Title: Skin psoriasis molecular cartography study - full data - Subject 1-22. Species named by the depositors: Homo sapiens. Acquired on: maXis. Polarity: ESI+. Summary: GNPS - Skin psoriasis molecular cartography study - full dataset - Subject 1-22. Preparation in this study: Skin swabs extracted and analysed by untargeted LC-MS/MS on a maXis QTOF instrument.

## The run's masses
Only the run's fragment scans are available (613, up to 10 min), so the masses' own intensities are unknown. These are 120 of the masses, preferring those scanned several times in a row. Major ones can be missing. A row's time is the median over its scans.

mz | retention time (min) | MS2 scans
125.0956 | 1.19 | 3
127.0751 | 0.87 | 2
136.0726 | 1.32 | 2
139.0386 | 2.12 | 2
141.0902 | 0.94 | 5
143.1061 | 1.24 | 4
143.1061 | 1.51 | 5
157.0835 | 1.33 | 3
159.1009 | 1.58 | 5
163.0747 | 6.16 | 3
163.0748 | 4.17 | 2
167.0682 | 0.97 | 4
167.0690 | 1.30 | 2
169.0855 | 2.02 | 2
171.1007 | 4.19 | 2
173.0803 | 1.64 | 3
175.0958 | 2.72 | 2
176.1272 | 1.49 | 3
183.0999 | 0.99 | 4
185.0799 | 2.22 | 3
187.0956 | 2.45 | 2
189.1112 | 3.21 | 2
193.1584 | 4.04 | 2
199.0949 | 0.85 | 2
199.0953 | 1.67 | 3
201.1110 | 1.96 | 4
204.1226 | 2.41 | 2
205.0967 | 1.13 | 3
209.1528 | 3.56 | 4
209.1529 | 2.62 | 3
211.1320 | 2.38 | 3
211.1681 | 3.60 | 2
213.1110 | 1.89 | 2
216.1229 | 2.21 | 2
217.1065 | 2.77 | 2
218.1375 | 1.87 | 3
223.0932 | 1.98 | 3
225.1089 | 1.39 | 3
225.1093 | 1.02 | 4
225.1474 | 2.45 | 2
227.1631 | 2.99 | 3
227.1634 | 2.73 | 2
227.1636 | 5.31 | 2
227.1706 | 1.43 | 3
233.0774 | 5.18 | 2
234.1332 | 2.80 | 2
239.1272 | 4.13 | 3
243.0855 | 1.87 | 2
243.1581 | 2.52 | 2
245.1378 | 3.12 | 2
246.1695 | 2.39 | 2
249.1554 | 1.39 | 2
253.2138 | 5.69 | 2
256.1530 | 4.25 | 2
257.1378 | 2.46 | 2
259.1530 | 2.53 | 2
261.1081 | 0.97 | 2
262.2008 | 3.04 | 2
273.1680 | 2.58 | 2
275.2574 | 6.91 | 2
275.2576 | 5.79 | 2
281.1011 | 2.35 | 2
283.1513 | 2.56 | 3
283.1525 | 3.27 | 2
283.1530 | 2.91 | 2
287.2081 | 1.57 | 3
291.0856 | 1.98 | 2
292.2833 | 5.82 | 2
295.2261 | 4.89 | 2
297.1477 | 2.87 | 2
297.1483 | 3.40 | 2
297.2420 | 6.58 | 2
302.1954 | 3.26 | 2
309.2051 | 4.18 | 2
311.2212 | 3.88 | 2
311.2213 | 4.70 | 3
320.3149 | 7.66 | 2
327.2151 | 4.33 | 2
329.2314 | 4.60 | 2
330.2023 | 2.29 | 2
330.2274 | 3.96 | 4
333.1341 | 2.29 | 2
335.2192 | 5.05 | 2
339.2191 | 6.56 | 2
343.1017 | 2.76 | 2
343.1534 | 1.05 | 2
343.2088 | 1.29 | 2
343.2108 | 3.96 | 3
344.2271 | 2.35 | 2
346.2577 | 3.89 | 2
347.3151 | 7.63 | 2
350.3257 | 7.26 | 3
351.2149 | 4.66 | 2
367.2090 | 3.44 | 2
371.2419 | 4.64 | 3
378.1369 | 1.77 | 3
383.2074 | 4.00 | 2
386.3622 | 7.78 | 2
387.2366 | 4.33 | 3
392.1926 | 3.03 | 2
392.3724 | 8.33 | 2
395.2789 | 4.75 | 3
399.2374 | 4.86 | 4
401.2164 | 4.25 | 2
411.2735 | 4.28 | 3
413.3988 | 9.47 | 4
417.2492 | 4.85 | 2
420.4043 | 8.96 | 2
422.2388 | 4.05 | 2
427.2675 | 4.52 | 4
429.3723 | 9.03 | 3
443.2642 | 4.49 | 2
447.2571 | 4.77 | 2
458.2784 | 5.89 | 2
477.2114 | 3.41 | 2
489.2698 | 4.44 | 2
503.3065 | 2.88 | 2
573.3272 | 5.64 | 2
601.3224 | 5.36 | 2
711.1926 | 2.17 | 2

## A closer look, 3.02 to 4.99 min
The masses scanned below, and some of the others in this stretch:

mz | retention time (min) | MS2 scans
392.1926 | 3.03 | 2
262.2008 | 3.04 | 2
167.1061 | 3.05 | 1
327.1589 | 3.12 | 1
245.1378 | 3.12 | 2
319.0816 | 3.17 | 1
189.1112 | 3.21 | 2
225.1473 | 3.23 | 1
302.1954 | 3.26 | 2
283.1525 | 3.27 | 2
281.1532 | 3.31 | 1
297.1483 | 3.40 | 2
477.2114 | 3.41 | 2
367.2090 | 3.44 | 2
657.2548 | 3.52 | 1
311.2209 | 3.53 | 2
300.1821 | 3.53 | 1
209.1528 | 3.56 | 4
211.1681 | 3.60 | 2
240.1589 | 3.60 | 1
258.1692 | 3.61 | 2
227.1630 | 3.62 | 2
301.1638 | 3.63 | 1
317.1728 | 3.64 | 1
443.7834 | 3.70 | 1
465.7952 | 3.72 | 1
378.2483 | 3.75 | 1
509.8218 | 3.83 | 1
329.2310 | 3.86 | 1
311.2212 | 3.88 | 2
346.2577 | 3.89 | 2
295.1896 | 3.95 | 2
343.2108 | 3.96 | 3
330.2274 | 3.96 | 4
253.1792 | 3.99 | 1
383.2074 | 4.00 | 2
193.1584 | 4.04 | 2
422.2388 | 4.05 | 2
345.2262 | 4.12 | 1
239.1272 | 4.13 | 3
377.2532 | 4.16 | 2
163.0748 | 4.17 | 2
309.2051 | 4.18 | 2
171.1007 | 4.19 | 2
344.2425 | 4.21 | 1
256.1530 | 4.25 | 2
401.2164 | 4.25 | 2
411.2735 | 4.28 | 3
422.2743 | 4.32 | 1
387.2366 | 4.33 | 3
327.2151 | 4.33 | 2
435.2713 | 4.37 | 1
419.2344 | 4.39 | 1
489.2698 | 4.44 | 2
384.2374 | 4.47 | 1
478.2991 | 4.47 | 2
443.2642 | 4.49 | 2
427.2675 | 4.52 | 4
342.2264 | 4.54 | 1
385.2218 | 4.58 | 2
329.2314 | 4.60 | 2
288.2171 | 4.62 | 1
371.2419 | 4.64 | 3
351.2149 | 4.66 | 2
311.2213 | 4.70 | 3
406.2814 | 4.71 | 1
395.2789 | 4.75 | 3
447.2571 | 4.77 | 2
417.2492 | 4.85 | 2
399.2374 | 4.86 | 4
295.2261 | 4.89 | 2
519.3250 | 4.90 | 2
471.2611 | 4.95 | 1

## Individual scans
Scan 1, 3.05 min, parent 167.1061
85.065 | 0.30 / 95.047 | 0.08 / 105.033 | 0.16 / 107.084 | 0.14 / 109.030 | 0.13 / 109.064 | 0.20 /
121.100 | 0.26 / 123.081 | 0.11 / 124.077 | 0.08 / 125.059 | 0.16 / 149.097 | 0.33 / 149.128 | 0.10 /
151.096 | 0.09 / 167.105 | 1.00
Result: C10H15O2+; most likely C10H14O2 as [M+H]+. No structure assigned.
Peak formulas, by exact mass: 85.065: C5H9O+ loss of C5H6O; 105.033: C7H5O+; 107.084: C8H11+ loss of C2H4O2; 109.064: C7H9O+ loss of C3H6O; 121.100: C9H13+ loss of CH2O2; 123.081: C8H11O+ loss of C2H4O; 125.059: C7H9O2+ loss of C3H6; 167.105: C10H15O2+ precursor

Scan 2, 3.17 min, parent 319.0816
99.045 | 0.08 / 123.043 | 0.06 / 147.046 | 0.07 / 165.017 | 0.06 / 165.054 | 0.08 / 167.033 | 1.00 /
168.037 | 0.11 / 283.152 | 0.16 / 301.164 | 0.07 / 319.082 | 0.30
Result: Tentative composition C16H15O7+. A better scan would help confirm this.
Peak formulas, by exact mass: 99.045: C5H7O2+; 123.043: C7H7O2+ loss of C9H8O5; 165.017: C8H5O4+ loss of C8H10O3; 165.054: C9H9O3+ loss of C7H6O4; 167.033: C8H7O4+ loss of C8H8O3; 319.082: C16H15O7+ precursor

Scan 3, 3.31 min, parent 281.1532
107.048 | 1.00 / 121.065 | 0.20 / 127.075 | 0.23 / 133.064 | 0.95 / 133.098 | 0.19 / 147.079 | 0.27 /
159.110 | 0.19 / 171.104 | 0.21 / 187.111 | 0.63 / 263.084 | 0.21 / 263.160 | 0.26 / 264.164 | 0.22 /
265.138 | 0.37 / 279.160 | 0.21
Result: Tentative formulas, best first: C19H21O2+ 0.84. Assuming C19H21O2+: assigned ions: 187.111 C13H15O+, 147.079 C10H11O+, 133.064 C9H9O+, 127.075 C7H11O2+, 121.065 C8H9O+, 107.048 C7H7O+.

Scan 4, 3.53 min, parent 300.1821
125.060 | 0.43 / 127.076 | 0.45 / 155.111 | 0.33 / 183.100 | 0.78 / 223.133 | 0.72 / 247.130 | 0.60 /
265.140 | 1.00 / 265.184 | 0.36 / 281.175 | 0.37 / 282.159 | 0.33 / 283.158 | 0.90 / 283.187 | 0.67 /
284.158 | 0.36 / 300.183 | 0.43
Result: Tentative composition C15H26NO5+. A better scan would help confirm this.

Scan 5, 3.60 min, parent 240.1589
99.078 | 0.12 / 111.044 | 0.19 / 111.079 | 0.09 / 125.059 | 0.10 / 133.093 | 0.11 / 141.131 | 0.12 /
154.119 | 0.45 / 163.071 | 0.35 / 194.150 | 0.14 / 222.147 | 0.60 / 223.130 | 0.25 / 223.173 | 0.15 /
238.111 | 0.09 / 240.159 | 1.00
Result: C13H22NO3+; most likely C13H21NO3 as [M+H]+. No structure assigned.

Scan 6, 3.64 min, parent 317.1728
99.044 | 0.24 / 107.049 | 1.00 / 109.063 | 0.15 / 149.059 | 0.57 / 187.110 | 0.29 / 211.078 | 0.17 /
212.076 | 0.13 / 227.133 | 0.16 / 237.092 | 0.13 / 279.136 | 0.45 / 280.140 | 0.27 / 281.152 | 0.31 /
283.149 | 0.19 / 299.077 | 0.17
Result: C19H25O4+; most likely C19H24O4 as [M+H]+. No structure assigned. A better scan would help confirm this.
Peak formulas, by exact mass: 99.044: C5H7O2+; 107.049: C7H7O+; 149.059: C9H9O2+ loss of C10H16O2; 187.110: C13H15O+ loss of C6H10O3; 281.152: C19H21O2+ loss of 2 H2O

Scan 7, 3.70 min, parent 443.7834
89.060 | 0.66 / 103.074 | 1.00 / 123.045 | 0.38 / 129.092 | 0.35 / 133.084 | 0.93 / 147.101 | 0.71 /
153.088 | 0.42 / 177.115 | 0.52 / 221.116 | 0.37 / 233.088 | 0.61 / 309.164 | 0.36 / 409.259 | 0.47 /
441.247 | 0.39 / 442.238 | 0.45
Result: By mass alone: 123.045 C7H7O2+, 89.060 C4H9O2+. Commonly read as 89.060 (polyethylene glycol unit), though other structures fit.

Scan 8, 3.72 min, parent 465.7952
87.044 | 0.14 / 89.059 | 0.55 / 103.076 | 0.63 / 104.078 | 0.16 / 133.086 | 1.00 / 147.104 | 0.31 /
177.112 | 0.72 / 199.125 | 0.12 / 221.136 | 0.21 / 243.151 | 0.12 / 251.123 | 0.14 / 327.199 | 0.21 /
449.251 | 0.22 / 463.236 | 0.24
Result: By mass alone: 103.076 C5H11O2+, 89.059 C4H9O2+, 87.044 C4H7O2+. Commonly read as 89.059 (polyethylene glycol unit), though other structures fit.

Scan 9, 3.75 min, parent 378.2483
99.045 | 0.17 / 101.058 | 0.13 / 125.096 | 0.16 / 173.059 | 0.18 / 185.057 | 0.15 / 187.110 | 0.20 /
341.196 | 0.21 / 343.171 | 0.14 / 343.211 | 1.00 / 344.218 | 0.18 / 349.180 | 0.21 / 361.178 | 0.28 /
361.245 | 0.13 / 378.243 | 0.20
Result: Tentative formulas, best first: C18H36NO7+ 0.27. Precursor loses H2O + NH3 to 343.211. By mass alone: 99.045 C5H7O2+.

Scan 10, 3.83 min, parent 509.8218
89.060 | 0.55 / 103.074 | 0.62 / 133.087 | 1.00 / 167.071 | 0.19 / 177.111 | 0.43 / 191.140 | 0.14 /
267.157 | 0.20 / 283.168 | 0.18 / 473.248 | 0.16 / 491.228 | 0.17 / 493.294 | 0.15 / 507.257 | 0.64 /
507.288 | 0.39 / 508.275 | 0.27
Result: By mass alone: 89.060 C4H9O2+. Commonly read as 89.060 (polyethylene glycol unit), though other structures fit.

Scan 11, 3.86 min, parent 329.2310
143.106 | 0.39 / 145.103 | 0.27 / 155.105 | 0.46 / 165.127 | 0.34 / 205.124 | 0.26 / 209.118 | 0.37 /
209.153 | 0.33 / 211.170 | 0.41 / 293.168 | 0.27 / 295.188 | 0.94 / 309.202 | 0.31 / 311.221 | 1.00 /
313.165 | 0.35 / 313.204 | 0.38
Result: Tentative composition C18H33O5+.

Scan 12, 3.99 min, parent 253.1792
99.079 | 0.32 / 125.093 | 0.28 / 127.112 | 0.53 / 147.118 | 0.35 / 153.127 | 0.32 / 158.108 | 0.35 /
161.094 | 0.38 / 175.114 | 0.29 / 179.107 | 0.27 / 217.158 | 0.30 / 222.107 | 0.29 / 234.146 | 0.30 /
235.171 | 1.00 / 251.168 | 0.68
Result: Precursor loses 2 H2O to 217.158. By mass alone: 127.112 C8H15O+.

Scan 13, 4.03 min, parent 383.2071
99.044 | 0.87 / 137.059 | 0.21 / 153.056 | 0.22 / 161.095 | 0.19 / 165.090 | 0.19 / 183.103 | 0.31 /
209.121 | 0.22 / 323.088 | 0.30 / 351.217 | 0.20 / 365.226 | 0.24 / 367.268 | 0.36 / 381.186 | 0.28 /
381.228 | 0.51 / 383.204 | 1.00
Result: No annotation.

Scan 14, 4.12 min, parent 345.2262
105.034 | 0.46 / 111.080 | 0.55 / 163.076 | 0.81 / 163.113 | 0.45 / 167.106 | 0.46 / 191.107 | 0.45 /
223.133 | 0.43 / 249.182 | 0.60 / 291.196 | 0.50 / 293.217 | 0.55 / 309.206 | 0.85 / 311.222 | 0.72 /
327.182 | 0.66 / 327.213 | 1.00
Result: Tentative composition C18H33O6+.

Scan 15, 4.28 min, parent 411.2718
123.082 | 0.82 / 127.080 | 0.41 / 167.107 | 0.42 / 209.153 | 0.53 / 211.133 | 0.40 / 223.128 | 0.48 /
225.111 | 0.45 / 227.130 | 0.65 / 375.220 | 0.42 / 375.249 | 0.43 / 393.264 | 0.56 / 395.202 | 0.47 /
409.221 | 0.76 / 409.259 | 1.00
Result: Tentative composition C23H39O6+. A better scan would help confirm this.

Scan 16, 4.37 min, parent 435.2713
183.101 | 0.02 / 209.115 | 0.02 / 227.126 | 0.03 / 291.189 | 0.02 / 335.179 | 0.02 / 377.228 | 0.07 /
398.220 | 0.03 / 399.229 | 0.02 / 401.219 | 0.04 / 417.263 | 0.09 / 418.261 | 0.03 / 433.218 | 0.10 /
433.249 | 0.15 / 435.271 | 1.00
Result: No confident match or formula.

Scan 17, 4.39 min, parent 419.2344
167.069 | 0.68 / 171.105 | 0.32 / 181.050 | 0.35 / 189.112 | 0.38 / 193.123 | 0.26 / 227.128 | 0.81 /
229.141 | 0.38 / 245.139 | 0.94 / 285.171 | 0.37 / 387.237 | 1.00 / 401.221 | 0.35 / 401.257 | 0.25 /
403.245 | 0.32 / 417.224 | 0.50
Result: Precursor loses H2O to 401.221.

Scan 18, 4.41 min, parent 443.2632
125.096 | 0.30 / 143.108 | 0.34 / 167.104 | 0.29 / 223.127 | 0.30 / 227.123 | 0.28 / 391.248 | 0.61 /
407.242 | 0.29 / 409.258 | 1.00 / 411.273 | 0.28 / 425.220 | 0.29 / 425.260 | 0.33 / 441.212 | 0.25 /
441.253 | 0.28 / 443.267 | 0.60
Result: Precursor loses 2 H2O to 407.242.

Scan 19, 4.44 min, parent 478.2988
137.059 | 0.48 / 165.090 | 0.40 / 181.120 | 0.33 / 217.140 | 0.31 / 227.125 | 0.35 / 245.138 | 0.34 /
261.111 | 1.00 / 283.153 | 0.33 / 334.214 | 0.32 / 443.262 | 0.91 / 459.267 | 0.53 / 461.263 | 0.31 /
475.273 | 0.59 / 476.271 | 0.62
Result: Precursor loses H2O + NH3 to 443.262.

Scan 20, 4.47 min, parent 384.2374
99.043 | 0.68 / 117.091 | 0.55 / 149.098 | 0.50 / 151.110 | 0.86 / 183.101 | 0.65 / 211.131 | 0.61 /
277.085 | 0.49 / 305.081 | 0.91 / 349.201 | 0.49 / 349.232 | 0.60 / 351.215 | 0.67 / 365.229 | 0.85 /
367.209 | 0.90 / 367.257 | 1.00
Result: Tentative composition C20H34NO6+.

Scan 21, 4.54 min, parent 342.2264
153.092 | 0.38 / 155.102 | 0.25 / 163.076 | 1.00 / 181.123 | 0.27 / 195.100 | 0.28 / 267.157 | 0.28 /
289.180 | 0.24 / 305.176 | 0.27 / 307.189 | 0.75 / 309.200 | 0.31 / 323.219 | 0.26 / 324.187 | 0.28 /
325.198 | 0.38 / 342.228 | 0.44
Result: Composition C18H32NO5+; not identified further.
Peak formulas, by exact mass: 163.076: C10H11O2+; 195.100: C11H15O3+ loss of C7H17NO2; 267.157: C15H23O4+ loss of C3H9NO; 289.180: C18H25O3+ loss of 2 H2O + NH3; 307.189: C18H27O4+ loss of H2O + NH3; 325.198: C18H29O5+ loss of NH3; 342.228: C18H32NO5+ precursor

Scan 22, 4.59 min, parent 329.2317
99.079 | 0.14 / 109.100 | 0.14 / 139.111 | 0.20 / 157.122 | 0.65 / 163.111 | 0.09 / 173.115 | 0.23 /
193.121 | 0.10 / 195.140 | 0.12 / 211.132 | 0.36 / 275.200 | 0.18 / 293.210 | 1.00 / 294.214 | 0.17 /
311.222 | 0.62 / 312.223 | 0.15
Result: C18H33O5+; most likely C18H32O5 as [M+H]+. No structure assigned.
Peak formulas, by exact mass: 99.079: C6H11O+; 109.100: C8H13+; 139.111: C9H15O+ loss of C9H18O4; 157.122: C9H17O2+ loss of C9H16O3; 163.111: C11H15O+; 173.115: C9H17O3+ loss of C9H16O2; 211.132: C12H19O3+ loss of C6H14O2; 275.200: C18H27O2+ loss of 3 H2O; 293.210: C18H29O3+ loss of 2 H2O; 311.222: C18H31O4+ loss of H2O

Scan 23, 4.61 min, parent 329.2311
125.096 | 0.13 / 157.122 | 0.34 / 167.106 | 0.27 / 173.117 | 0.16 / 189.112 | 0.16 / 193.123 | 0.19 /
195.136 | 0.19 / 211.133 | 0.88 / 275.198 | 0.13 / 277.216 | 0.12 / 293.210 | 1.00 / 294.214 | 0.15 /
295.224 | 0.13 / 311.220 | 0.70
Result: C18H33O5+; most likely C18H32O5 as [M+H]+. No structure assigned.
Peak formulas, by exact mass: 125.096: C8H13O+; 157.122: C9H17O2+ loss of C9H16O3; 167.106: C10H15O2+ loss of C8H18O3; 173.117: C9H17O3+ loss of C9H16O2; 189.112: C9H17O4+ loss of C9H16O; 195.136: C12H19O2+ loss of C6H14O3; 211.133: C12H19O3+ loss of C6H14O2; 275.198: C18H27O2+ loss of 3 H2O; 293.210: C18H29O3+ loss of 2 H2O; 311.220: C18H31O4+ loss of H2O

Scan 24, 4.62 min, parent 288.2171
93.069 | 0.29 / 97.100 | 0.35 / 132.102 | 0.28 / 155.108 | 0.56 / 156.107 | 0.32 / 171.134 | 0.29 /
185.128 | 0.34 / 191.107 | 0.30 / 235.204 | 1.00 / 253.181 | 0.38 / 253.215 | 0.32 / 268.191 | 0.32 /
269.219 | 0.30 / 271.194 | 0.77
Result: Tentative composition C15H30NO4+. Some main peaks are unassigned, so the spectrum may be mixed.

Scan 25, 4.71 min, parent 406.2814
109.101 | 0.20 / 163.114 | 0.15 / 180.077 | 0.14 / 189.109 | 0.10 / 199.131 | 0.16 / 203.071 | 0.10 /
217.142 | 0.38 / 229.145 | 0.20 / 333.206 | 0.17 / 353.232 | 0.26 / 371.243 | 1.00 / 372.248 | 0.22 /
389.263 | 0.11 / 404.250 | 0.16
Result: Tentative formulas, best first: C20H40NO7+ 0.18. Precursor loses H2O + NH3 to 371.243. By mass alone: 109.101 C8H13+.

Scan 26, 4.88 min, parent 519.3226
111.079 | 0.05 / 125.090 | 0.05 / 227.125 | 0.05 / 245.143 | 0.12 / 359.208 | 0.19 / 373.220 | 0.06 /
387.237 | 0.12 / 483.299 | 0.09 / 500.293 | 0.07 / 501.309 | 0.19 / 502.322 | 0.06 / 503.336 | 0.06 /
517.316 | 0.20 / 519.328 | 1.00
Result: Precursor loses H2O to 501.309, 2 H2O to 483.299.

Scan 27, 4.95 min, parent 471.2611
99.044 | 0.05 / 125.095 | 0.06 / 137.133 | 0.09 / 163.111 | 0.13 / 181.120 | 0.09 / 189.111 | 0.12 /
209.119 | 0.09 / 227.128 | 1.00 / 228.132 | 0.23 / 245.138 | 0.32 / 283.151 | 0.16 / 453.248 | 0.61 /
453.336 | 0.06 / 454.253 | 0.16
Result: Tentative composition C24H39O9+.
Peak formulas, by exact mass: 99.044: C5H7O2+; 125.095: C8H13O+; 137.133: C10H17+; 163.111: C11H15O+; 189.111: C9H17O4+; 227.128: C12H19O4+; 245.138: C12H21O5+; 283.151: C15H23O5+ loss of C9H16O4; 453.248: C24H37O8+ loss of H2O

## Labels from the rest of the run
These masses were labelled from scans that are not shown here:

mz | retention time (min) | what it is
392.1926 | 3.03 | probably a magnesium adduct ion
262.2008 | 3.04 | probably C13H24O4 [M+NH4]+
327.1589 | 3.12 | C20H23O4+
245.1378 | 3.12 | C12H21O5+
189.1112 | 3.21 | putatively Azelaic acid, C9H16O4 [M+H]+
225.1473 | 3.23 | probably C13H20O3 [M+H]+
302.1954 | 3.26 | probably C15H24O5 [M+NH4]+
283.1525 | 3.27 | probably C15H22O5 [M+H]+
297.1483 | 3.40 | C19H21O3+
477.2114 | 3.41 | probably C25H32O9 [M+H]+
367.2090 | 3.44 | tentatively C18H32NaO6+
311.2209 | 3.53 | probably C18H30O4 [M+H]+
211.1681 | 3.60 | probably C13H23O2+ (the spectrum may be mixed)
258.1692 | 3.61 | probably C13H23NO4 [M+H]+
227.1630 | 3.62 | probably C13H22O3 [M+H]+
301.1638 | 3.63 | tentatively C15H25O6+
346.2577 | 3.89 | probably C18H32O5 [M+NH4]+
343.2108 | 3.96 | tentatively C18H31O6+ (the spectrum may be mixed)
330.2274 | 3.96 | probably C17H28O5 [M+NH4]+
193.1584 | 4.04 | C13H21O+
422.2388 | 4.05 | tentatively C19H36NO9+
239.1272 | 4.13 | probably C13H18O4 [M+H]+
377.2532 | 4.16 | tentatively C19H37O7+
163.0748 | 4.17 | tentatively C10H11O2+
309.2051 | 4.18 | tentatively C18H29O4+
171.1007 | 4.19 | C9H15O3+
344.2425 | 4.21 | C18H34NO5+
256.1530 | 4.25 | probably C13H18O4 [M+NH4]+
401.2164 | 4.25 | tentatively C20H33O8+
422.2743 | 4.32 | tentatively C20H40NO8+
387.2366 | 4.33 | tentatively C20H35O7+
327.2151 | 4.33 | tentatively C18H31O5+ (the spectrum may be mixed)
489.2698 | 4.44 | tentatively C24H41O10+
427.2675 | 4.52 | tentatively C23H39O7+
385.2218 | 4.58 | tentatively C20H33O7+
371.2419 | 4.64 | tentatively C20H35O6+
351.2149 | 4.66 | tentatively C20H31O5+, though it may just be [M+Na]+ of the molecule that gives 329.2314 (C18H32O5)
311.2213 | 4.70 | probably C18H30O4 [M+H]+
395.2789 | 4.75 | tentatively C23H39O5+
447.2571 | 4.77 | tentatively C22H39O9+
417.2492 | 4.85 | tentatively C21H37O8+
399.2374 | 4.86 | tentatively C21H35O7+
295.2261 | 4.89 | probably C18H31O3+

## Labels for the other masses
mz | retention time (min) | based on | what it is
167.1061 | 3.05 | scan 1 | probably C10H14O2 [M+H]+
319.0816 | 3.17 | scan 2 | tentatively C16H15O7+
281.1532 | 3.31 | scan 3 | unknown
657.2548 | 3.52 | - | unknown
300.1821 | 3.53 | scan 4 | tentatively C15H26NO5+
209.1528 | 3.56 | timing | probably [M+H-H2O]+ of the molecule that gives 227.1630 (C13H22O3)
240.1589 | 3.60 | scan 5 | probably C13H21NO3 [M+H]+
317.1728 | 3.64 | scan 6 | probably C19H24O4 [M+H]+
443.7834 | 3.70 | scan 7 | unknown
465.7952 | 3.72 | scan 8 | unknown
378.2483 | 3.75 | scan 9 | unknown
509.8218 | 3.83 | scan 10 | unknown
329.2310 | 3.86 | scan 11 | tentatively C18H33O5+
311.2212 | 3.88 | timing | probably [M+H-H2O]+ of the molecule that gives 346.2577 (C18H32O5)
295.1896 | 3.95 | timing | probably [M+H-H2O]+ of the molecule that gives 330.2274 (C17H28O5)
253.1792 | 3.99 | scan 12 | unknown
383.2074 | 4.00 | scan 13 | unknown
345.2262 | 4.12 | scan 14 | tentatively C18H33O6+
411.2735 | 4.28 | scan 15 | tentatively C23H39O6+
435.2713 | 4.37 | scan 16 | unknown
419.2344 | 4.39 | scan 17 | unknown
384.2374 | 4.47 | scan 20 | tentatively C20H34NO6+
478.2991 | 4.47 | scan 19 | unknown
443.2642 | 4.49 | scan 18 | unknown
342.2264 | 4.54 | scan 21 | C18H32NO5+
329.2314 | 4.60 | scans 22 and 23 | probably C18H32O5 [M+H]+
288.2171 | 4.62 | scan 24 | tentatively C15H30NO4+ (the spectrum may be mixed)
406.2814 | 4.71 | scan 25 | unknown
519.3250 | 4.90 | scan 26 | unknown
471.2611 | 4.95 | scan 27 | tentatively C24H39O9+

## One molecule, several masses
- At 3.62 min, 2 masses probably come from one molecule, C13H22O3: 227.1630 [M+H]+ and 209.1528 [M+H-H2O]+.
- At 3.89 min, 2 masses probably come from one molecule, C18H32O5: 346.2577 [M+NH4]+ and 311.2212 [M+H-H2O]+.
- At 3.96 min, 2 masses probably come from one molecule, C17H28O5: 330.2274 [M+NH4]+ and 295.1896 [M+H-H2O]+.